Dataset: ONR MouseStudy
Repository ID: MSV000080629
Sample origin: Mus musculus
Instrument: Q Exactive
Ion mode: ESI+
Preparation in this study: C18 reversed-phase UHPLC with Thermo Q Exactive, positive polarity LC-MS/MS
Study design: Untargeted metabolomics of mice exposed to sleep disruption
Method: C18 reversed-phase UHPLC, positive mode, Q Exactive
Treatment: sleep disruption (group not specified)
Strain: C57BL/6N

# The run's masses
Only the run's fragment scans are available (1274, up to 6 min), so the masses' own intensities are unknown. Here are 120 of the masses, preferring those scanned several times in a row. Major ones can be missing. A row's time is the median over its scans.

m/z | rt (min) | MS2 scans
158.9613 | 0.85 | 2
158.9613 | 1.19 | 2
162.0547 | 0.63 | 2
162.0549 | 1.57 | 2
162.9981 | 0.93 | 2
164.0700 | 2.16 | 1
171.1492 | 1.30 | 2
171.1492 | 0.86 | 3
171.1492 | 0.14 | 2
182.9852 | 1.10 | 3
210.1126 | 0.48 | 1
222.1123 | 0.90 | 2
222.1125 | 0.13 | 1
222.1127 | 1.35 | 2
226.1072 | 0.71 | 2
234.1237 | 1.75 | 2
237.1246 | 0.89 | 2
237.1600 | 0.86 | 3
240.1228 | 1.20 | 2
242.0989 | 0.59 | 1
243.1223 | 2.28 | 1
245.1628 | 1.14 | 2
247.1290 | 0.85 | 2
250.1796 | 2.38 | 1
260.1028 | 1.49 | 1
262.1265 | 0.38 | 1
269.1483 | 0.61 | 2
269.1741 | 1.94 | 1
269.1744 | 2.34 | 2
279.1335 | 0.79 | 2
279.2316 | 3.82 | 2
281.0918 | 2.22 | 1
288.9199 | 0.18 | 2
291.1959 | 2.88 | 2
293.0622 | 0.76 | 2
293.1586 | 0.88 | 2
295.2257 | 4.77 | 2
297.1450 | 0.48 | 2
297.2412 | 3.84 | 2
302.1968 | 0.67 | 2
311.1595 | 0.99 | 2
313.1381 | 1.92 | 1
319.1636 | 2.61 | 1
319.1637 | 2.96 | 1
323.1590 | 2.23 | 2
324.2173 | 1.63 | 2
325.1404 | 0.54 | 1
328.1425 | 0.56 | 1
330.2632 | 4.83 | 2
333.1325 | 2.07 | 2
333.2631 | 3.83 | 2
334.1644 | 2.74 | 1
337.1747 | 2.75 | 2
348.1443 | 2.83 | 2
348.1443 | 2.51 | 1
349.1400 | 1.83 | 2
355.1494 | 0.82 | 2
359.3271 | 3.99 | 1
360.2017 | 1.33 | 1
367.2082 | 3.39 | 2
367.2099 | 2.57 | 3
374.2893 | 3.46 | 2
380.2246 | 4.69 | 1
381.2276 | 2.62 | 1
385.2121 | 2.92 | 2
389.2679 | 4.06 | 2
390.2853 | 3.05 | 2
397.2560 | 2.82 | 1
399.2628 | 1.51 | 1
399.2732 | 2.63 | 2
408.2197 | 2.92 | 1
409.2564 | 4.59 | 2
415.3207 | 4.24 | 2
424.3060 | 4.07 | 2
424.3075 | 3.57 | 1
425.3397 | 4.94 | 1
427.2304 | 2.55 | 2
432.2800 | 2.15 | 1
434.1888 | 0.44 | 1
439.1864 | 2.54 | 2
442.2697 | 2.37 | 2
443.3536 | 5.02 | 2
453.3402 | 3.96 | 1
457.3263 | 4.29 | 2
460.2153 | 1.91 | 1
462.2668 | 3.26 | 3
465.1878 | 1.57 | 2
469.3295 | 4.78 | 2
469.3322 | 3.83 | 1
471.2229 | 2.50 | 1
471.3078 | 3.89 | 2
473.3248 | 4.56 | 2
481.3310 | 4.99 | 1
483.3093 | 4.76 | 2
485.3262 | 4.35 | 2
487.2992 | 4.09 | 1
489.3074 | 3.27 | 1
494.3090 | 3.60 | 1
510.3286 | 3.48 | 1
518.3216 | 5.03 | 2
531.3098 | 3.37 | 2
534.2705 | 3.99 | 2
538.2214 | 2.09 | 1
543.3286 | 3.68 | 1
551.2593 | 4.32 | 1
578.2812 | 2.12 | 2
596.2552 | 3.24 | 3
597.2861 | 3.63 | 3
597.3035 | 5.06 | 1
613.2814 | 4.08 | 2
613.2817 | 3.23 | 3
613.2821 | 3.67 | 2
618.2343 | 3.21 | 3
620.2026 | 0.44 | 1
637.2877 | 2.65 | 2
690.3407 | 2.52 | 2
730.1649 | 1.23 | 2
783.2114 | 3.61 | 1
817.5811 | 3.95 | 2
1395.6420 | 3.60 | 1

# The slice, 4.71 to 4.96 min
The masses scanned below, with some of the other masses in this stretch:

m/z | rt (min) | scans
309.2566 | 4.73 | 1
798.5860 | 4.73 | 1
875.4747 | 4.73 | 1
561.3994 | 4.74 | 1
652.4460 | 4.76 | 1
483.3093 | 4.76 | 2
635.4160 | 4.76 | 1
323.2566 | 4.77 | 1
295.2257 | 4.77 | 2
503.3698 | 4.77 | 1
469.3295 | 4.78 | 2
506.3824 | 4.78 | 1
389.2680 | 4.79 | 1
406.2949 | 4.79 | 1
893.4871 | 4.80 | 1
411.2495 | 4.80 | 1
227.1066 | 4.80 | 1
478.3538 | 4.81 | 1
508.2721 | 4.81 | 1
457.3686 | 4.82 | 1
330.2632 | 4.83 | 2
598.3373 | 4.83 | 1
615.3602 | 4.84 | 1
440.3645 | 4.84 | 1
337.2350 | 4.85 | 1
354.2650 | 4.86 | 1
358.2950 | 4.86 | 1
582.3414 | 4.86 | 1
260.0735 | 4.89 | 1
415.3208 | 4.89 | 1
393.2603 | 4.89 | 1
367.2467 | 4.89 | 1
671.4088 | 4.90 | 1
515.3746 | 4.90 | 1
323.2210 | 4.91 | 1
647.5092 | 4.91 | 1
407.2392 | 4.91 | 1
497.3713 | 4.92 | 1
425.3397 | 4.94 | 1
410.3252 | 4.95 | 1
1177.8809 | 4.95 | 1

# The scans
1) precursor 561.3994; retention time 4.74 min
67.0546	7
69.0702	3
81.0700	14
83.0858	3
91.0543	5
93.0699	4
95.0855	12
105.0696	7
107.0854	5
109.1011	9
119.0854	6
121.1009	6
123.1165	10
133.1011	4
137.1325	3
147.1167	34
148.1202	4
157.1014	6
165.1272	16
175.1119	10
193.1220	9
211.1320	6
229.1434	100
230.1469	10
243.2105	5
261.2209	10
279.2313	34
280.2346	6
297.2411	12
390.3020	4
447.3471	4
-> Likely formula C30H56O9 ([M+H]+, ion C30H57O9+). Confidence 0.95.
Fragment ions:
447.3471 C28H47O4+
297.2411 C18H33O3+
279.2313 C18H31O2+
261.2209 C18H29O+
243.2105 C18H27+
229.1434 C12H21O4+
211.1320 C12H19O3+
193.1220 C12H17O2+
175.1119 C12H15O+
165.1272 C11H17O+
157.1014 C12H13+
147.1167 C11H15+
123.1165 C9H15+
119.0854 C9H11+
109.1011 C8H13+
107.0854 C8H11+
105.0696 C8H9+
95.0855 C7H11+
91.0543 C7H7+
81.0700 C6H9+
67.0546 C5H7+

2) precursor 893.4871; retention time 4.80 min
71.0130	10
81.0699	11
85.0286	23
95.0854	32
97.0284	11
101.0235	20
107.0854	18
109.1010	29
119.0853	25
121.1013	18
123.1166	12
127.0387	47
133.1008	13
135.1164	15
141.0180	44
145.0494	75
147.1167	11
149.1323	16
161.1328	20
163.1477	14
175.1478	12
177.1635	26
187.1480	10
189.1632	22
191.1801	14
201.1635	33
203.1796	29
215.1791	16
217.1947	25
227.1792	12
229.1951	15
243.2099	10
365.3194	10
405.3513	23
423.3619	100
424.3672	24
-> Best ion formula, uncertain: C47H73O16+. Confidence 0.72.
Fragment ions:
423.3619 C30H47O+
405.3513 C30H45+
365.3194 C27H41+
243.2099 C18H27+
229.1951 C17H25+
227.1792 C17H23+
217.1947 C16H25+
215.1791 C16H23+
203.1796 C15H23+
201.1635 C15H21+
191.1801 C14H23+
189.1632 C14H21+
187.1480 C14H19+
177.1635 C13H21+
175.1478 C13H19+
163.1477 C12H19+
161.1328 C12H17+
149.1323 C11H17+
147.1167 C11H15+
145.0494 C6H9O4+
141.0180 C6H5O4+
135.1164 C10H15+
133.1008 C10H13+
127.0387 C6H7O3+
123.1166 C9H15+
119.0853 C9H11+
109.1010 C8H13+
107.0854 C8H11+
101.0235 C4H5O3+
97.0284 C5H5O2+
95.0854 C7H11+
85.0286 C4H5O2+
81.0699 C6H9+
71.0130 C3H3O2+

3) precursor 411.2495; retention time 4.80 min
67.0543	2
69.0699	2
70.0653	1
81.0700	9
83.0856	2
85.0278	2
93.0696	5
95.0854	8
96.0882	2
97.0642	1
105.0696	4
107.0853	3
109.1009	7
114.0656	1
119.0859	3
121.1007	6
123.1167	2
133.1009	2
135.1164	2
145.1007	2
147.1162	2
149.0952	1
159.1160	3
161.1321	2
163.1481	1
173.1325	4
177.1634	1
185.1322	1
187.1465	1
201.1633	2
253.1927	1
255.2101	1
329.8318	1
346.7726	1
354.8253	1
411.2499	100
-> Fragments with one fitting formula: 173.1325 C13H17+, 163.1481 C12H19+, 161.1321 C12H17+, 135.1164 C10H15+, 133.1009 C10H13+, 123.1167 C9H15+, 119.0859 C9H11+, 109.1009 C8H13+, 107.0853 C8H11+, 105.0696 C8H9+, 95.0854 C7H11+, 93.0696 C7H9+, 83.0856 C6H11+, 81.0700 C6H9+, 70.0653 C4H8N+, 69.0699 C5H9+, 67.0543 C5H7+. Tentative formulas, best first: C21H35N2O6+, score 0.13. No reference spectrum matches.

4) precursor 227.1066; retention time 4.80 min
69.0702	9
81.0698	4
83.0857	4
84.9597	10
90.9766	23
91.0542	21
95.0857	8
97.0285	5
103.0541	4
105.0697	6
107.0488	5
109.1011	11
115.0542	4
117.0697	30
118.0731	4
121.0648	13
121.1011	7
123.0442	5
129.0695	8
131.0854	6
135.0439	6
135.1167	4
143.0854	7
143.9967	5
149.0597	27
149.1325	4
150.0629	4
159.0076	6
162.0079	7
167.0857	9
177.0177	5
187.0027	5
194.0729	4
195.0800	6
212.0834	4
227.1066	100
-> Tentatively Pinosylvin methyl ether, COc1cc(O)cc(C=Cc2ccccc2)c1 (C15H14O2, [M+H]+). Confidence 0.59.
Fragment ions:
227.1066 C15H15O2+ (precursor)
195.0800 C14H11O+ (CH4O lost)
167.0857 C13H11+ (C2H4O2 lost)
149.0597 C9H9O2+ (C6H6 lost)
143.0854 C11H11+ (C4H4O2 lost)
135.0439 C8H7O2+ (C7H8 lost)
131.0854 C10H11+ (C5H4O2 lost)
129.0695 C10H9+ (C5H6O2 lost)
123.0442 C7H7O2+ (C8H8 lost)
121.0648 C8H9O+ (C7H6O lost)
117.0697 C9H9+ (C6H6O2 lost)
115.0542 C9H7+ (C6H8O2 lost)
107.0488 C7H7O+ (C8H8O lost)
105.0697 C8H9+ (C7H6O2 lost)
103.0541 C8H7+ (C7H8O2 lost)
97.0285 C5H5O2+ (C10H10 lost)
95.0857 C7H11+ (C8H4O2 lost)
91.0542 C7H7+ (C8H8O2 lost)
81.0698 C6H9+ (C9H6O2 lost)
69.0702 C5H9+ (C10H6O2 lost)
Chance of each structure for C15H14O2 [M+H]+:
0.59 Pinosylvin methyl ether, COc1cc(O)cc(C=Cc2ccccc2)c1
0.04 C=C1C(OC)=CC(=O)C1C=Cc1ccccc1
0.03 5-methoxy-2-[(E)-2-phenylethenyl]phenol, COc1ccc(C=Cc2ccccc2)c(O)c1
0.34 something else

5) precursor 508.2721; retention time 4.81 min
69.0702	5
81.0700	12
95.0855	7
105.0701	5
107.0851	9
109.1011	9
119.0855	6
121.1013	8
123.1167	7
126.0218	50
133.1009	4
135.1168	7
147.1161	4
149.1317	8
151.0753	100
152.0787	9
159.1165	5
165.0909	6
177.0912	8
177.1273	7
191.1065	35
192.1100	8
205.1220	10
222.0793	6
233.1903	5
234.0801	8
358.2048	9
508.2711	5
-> Likely formula C27H41NO6S ([M+H]+, ion C27H42NO6S+). Confidence 0.91. Likely class: Prenol lipids.
Fragment ions:
508.2711 C27H42NO6S+ (precursor)
358.2048 C18H32NO4S+ (C9H10O2 lost)
234.0801 C9H16NO4S+
233.1903 C16H25O+
222.0793 C8H16NO4S+
205.1220 C13H17O2+
191.1065 C12H15O2+
177.1273 C12H17O+
177.0912 C11H13O2+
165.0909 C10H13O2+
159.1165 C12H15+
151.0753 C9H11O2+
149.1317 C11H17+
147.1161 C11H15+
135.1168 C10H15+
126.0218 C2H8NO3S+
123.1167 C9H15+
119.0855 C9H11+
109.1011 C8H13+
107.0851 C8H11+
105.0701 C8H9+
95.0855 C7H11+
81.0700 C6H9+
69.0702 C5H9+
Chance of each structure for C27H41NO6S [M+H]+:
0.21 CC(=CCCC1(C)CCc2cc(O)c(C)c(C)c2O1)CCC=C(C)CCC(=O)NCCS(=O)(=O)O (in silico)
0.79 something else

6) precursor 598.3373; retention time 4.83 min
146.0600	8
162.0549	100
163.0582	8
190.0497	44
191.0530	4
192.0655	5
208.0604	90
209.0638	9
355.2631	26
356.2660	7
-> Formula: undetermined. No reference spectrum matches. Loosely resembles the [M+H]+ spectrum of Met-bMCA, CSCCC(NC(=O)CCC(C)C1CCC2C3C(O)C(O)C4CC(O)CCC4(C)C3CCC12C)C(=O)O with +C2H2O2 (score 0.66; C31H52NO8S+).

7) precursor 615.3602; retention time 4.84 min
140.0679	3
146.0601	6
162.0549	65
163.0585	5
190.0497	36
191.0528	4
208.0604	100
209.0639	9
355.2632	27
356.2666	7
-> Best ion formula, uncertain: C34H51N2O8+. Confidence 0.65. Likely class: Steroids and steroid derivatives.
Fragment ions:
355.2632 C24H35O2+
208.0604 C10H10NO4+
190.0497 C10H8NO3+
162.0549 C9H8NO2+
146.0601 C9H8NO+

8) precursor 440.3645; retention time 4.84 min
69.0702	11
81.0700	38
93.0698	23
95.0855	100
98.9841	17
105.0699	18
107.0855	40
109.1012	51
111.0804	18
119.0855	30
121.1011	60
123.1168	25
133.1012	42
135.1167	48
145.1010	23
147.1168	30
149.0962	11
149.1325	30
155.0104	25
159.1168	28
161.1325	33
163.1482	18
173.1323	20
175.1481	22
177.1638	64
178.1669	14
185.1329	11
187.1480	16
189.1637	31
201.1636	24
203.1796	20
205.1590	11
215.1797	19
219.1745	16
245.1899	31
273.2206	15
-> Fragments with one fitting formula: 173.1323 C13H17+, 163.1482 C12H19+, 161.1325 C12H17+, 159.1168 C12H15+, 149.1325 C11H17+, 147.1168 C11H15+, 145.1010 C11H13+, 135.1167 C10H15+, 133.1012 C10H13+, 123.1168 C9H15+, 119.0855 C9H11+, 109.1012 C8H13+, 107.0855 C8H11+, 105.0699 C8H9+, 95.0855 C7H11+, 93.0698 C7H9+, 81.0700 C6H9+, 69.0702 C5H9+. Formula: undetermined. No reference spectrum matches.

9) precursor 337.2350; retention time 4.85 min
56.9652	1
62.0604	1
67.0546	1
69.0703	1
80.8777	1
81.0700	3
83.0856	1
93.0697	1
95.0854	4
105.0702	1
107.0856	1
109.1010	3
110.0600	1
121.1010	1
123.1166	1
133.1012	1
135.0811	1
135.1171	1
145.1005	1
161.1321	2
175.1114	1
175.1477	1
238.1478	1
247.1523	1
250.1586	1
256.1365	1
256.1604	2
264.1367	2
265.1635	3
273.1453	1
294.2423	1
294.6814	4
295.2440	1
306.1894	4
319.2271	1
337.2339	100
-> Fragments with one fitting formula: 161.1321 C12H17+, 135.1171 C10H15+, 135.0811 C9H11O+, 133.1012 C10H13+, 123.1166 C9H15+, 109.1010 C8H13+, 107.0856 C8H11+, 105.0702 C8H9+, 95.0854 C7H11+, 93.0697 C7H9+, 83.0856 C6H11+, 81.0700 C6H9+, 69.0703 C5H9+, 67.0546 C5H7+, 62.0604 C2H8NO+. Formula: undetermined. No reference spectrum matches.

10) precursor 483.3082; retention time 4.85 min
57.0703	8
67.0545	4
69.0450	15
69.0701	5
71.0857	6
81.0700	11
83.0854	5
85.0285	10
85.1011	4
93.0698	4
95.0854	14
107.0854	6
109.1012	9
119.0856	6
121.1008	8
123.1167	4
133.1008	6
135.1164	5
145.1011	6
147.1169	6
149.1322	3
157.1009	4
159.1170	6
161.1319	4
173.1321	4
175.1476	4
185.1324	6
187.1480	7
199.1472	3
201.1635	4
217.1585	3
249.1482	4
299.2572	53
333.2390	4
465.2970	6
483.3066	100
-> Best ion formula, uncertain: C28H44NaO5+. A better scan would help confirm this. Confidence 0.72.
Fragment ions:
483.3066 C28H44NaO5+ (precursor)
465.2970 C28H42NaO4+ (H2O lost)
333.2390 C19H34NaO3+ (C9H10O2 lost)
299.2572 C18H35O3+ (C10H9NaO2 lost)
249.1482 C15H21O3+
217.1585 C15H21O+
201.1635 C15H21+
187.1480 C14H19+
185.1324 C14H17+
175.1476 C13H19+
173.1321 C13H17+
161.1319 C12H17+
159.1170 C12H15+
157.1009 C12H13+
149.1322 C11H17+
147.1169 C11H15+
145.1011 C11H13+
135.1164 C10H15+
133.1008 C10H13+
123.1167 C9H15+
119.0856 C9H11+
109.1012 C8H13+
107.0854 C8H11+
95.0854 C7H11+
93.0698 C7H9+
85.1011 C6H13+
85.0285 C4H5O2+
83.0854 C6H11+
81.0700 C6H9+
71.0857 C5H11+
69.0701 C5H9+
67.0545 C5H7+
57.0703 C4H9+

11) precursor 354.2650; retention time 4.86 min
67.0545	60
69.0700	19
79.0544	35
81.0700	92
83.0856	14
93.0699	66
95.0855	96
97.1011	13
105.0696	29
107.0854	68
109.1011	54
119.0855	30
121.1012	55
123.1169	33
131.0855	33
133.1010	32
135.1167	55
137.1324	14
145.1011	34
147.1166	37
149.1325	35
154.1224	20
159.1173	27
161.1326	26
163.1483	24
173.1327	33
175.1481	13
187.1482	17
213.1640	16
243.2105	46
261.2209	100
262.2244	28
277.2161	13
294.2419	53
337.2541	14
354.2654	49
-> Best ion formula, uncertain: C20H36NO4+. Confidence 0.80.
Fragment ions:
354.2654 C20H36NO4+ (precursor)
294.2419 C18H32NO2+ (C2H4O2 lost)
277.2161 C18H29O2+ (C2H7NO2 lost)
261.2209 C18H29O+ (C2H7NO3 lost)
243.2105 C18H27+
187.1482 C14H19+
175.1481 C13H19+ (C7H17NO4 lost)
173.1327 C13H17+
163.1483 C12H19+ (C8H17NO4 lost)
161.1326 C12H17+ (C8H19NO4 lost)
159.1173 C12H15+
154.1224 C9H16NO+
149.1325 C11H17+
147.1166 C11H15+
145.1011 C11H13+
137.1324 C10H17+
135.1167 C10H15+
133.1010 C10H13+
131.0855 C10H11+
123.1169 C9H15+
119.0855 C9H11+
109.1011 C8H13+
107.0854 C8H11+
105.0696 C8H9+
97.1011 C7H13+
95.0855 C7H11+
93.0699 C7H9+
83.0856 C6H11+
81.0700 C6H9+
79.0544 C6H7+
69.0700 C5H9+
67.0545 C5H7+

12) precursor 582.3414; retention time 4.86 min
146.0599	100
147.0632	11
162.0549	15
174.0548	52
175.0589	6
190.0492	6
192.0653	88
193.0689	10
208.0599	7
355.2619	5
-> Likely formula C34H47NO7 ([M+H]+, ion C34H48NO7+). Confidence 0.91. Likely class: Steroids and steroid derivatives. A better scan would help confirm this.
Fragment ions:
355.2619 C24H35O2+
208.0599 C10H10NO4+
192.0653 C10H10NO3+
190.0492 C10H8NO3+
174.0548 C10H8NO2+
162.0549 C9H8NO2+
146.0599 C9H8NO+
Chance of each structure for C34H47NO7 [M+H]+:
0.15 CC(CCC(=O)O)C1CCC2C3C(O)CC4CC(OC(=O)CC5C(=O)Nc6ccccc65)CCC4(C)C3CC(O)C12C (in silico)
0.85 something else

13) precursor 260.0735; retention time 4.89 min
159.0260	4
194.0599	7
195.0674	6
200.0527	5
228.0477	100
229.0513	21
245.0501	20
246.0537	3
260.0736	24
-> Likely formula C14H13NO2S ([M+H]+, ion C14H14NO2S+). Confidence 0.89.
Fragment ions:
260.0736 C14H14NO2S+ (precursor)
228.0477 C13H10NOS+ (CH4O lost)
200.0527 C12H10NS+ (C2H4O2 lost)
194.0599 C13H8NO+

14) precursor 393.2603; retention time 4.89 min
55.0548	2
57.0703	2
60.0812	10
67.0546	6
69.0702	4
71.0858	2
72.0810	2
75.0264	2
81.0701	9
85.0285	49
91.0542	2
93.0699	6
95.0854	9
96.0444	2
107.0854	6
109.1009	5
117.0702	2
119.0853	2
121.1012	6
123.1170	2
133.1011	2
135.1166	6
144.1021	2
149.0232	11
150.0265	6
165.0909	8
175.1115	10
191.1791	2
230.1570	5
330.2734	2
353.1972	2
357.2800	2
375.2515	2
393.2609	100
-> Likely formula C21H38O5 ([M+Na]+, ion C21H38NaO5+). A better scan would help confirm this. Confidence 0.76.
Fragment ions:
393.2609 C21H38NaO5+ (precursor)
175.1115 C12H15O+
165.0909 C10H13O2+
135.1166 C10H15+
123.1170 C9H15+
119.0853 C9H11+
109.1009 C8H13+
107.0854 C8H11+
95.0854 C7H11+
93.0699 C7H9+
85.0285 C4H5O2+
81.0701 C6H9+
71.0858 C5H11+
69.0702 C5H9+
67.0546 C5H7+
57.0703 C4H9+
55.0548 C4H7+

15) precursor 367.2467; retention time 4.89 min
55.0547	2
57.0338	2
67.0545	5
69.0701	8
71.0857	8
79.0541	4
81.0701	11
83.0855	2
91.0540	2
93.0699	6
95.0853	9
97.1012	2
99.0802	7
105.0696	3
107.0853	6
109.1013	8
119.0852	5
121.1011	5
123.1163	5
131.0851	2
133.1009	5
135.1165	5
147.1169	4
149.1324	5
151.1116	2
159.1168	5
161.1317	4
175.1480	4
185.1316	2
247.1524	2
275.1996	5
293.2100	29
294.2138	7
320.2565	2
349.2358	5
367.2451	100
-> Best ion formula, uncertain: C21H35O5+. Confidence 0.74.
Fragment ions:
367.2451 C21H35O5+ (precursor)
349.2358 C21H33O4+ (H2O lost)
293.2100 C18H29O3+ (C3H6O2 lost)
275.1996 C18H27O2+ (C3H8O3 lost)
247.1524 C12H23O5+ (C9H12 lost)
185.1316 C14H17+
175.1480 C13H19+ (C8H16O5 lost)
161.1317 C12H17+
159.1168 C12H15+
151.1116 C10H15O+
149.1324 C11H17+
147.1169 C11H15+
135.1165 C10H15+
133.1009 C10H13+
131.0851 C10H11+
123.1163 C9H15+
119.0852 C9H11+
109.1013 C8H13+
107.0853 C8H11+
105.0696 C8H9+
99.0802 C6H11O+
97.1012 C7H13+
95.0853 C7H11+
93.0699 C7H9+
91.0540 C7H7+
83.0855 C6H11+
81.0701 C6H9+
79.0541 C6H7+
71.0857 C5H11+
69.0701 C5H9+
67.0545 C5H7+
57.0338 C3H5O+
55.0547 C4H7+

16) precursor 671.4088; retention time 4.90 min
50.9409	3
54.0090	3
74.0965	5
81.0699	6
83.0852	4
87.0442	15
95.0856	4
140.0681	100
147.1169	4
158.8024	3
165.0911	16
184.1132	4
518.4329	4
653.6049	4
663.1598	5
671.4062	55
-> Fragments with one fitting formula: 87.0442 C4H7O2+, 81.0699 C6H9+, 74.0965 C4H12N+. Formula: undetermined. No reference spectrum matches.

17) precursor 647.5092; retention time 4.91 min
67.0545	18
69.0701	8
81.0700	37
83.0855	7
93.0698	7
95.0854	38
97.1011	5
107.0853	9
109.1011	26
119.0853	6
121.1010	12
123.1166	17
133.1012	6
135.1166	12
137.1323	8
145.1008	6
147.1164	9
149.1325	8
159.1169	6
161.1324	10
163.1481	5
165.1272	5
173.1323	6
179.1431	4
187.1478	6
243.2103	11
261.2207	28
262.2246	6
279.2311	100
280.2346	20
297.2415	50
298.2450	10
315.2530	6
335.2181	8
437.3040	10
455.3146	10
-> Best ion formula, uncertain: C36H71O9+. This ion alone may not settle the call. Confidence 0.85.
Fragment ions:
315.2530 C18H35O4+
297.2415 C18H33O3+
279.2311 C18H31O2+
261.2207 C18H29O+
243.2103 C18H27+
187.1478 C14H19+
179.1431 C12H19O+
173.1323 C13H17+
165.1272 C11H17O+
163.1481 C12H19+
161.1324 C12H17+
159.1169 C12H15+
149.1325 C11H17+
147.1164 C11H15+
145.1008 C11H13+
137.1323 C10H17+
135.1166 C10H15+
133.1012 C10H13+
123.1166 C9H15+
119.0853 C9H11+
109.1011 C8H13+
107.0853 C8H11+
97.1011 C7H13+
95.0854 C7H11+
93.0698 C7H9+
83.0855 C6H11+
81.0700 C6H9+
69.0701 C5H9+
67.0545 C5H7+

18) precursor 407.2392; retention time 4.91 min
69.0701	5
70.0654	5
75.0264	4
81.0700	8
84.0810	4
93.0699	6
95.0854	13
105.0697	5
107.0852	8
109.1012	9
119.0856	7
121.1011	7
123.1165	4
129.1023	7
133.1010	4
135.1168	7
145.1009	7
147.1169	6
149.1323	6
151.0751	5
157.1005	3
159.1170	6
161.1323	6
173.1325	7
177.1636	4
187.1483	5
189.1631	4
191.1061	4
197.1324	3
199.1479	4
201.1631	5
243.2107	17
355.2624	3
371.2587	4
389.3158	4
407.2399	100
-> Fragments with one fitting formula: 173.1325 C13H17+, 161.1323 C12H17+, 159.1170 C12H15+, 149.1323 C11H17+, 147.1169 C11H15+, 145.1009 C11H13+, 135.1168 C10H15+, 133.1010 C10H13+, 123.1165 C9H15+, 119.0856 C9H11+, 109.1012 C8H13+, 107.0852 C8H11+, 105.0697 C8H9+, 95.0854 C7H11+, 93.0699 C7H9+, 84.0810 C5H10N+, 81.0700 C6H9+, 70.0654 C4H8N+, 69.0701 C5H9+. Formula: undetermined. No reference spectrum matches.

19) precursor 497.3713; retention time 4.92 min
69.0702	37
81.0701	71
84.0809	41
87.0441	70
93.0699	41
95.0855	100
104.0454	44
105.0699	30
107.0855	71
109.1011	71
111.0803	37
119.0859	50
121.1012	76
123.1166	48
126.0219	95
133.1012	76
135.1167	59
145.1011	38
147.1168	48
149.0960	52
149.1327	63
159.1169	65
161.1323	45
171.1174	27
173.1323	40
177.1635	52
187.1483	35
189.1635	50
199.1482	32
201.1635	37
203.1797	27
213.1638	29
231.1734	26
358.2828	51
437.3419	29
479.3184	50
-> Fragments with one fitting formula: 173.1323 C13H17+, 171.1174 C13H15+, 161.1323 C12H17+, 159.1169 C12H15+, 149.1327 C11H17+, 147.1168 C11H15+, 145.1011 C11H13+, 135.1167 C10H15+, 133.1012 C10H13+, 123.1166 C9H15+, 119.0859 C9H11+, 109.1011 C8H13+, 107.0855 C8H11+, 105.0699 C8H9+, 95.0855 C7H11+, 93.0699 C7H9+, 87.0441 C4H7O2+, 84.0809 C5H10N+, 81.0701 C6H9+, 69.0702 C5H9+. Tentative formulas, best first: C31H49N2O3+, score 0.09. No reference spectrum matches.

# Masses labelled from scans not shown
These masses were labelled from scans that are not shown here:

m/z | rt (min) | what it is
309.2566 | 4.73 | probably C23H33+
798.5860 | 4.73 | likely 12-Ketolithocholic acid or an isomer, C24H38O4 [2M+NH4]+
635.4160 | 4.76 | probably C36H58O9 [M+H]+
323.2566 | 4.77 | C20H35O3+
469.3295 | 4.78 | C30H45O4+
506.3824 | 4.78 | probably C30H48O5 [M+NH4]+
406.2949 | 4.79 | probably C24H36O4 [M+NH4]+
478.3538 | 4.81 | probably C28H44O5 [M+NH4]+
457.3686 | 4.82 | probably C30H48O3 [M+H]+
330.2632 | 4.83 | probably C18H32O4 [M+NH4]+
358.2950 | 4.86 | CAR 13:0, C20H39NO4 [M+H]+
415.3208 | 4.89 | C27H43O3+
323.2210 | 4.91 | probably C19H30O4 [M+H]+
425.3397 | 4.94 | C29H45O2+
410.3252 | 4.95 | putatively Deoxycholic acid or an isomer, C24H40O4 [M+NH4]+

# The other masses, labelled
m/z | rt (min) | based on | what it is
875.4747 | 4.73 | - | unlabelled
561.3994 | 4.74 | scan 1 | probably C30H56O9 [M+H]+
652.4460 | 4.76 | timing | probably [M+NH4]+ of the molecule that gives 635.4160 (C36H58O9)
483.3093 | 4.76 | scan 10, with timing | probably [M+Na]+ of the molecule that gives 478.3538 (C28H44O5)
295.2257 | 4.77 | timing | probably [M+H-H2O]+ of the molecule that gives 330.2632 (C18H32O4)
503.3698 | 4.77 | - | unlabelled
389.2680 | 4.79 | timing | probably [M+H]+ of the molecule that gives 406.2949 (C24H36O4)
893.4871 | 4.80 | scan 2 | tentatively C47H73O16+
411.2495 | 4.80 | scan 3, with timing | probably [M+Na]+ of the molecule that gives 406.2949 (C24H36O4)
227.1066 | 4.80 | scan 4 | tentatively Pinosylvin methyl ether, C15H14O2 [M+H]+
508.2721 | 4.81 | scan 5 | probably C27H41NO6S [M+H]+
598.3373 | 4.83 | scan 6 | unlabelled
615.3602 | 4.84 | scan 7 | tentatively C34H51N2O8+
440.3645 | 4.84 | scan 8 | unlabelled
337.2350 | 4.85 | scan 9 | unlabelled
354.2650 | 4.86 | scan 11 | tentatively C20H36NO4+
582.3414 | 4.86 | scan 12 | probably C34H47NO7 [M+H]+
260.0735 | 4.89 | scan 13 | probably C14H13NO2S [M+H]+
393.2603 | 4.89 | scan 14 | probably C21H38O5 [M+Na]+
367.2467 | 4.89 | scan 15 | tentatively C21H35O5+
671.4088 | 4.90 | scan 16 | unlabelled
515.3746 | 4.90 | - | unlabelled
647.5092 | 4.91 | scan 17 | tentatively C36H71O9+
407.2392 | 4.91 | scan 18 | unlabelled
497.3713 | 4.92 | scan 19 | unlabelled
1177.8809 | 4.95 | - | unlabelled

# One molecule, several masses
- At 4.76 min, 2 masses probably come from one molecule, C36H58O9: 635.4160 [M+H]+ and 652.4460 [M+NH4]+.
- At 4.79 min, 3 masses probably come from one molecule, C24H36O4: 406.2949 [M+NH4]+, 389.2680 [M+H]+ and 411.2495 [M+Na]+.
- At 4.81 min, 2 masses probably come from one molecule, C28H44O5: 478.3538 [M+NH4]+ and 483.3093 [M+Na]+.
- At 4.83 min, 2 masses probably come from one molecule, C18H32O4: 330.2632 [M+NH4]+ and 295.2257 [M+H-H2O]+.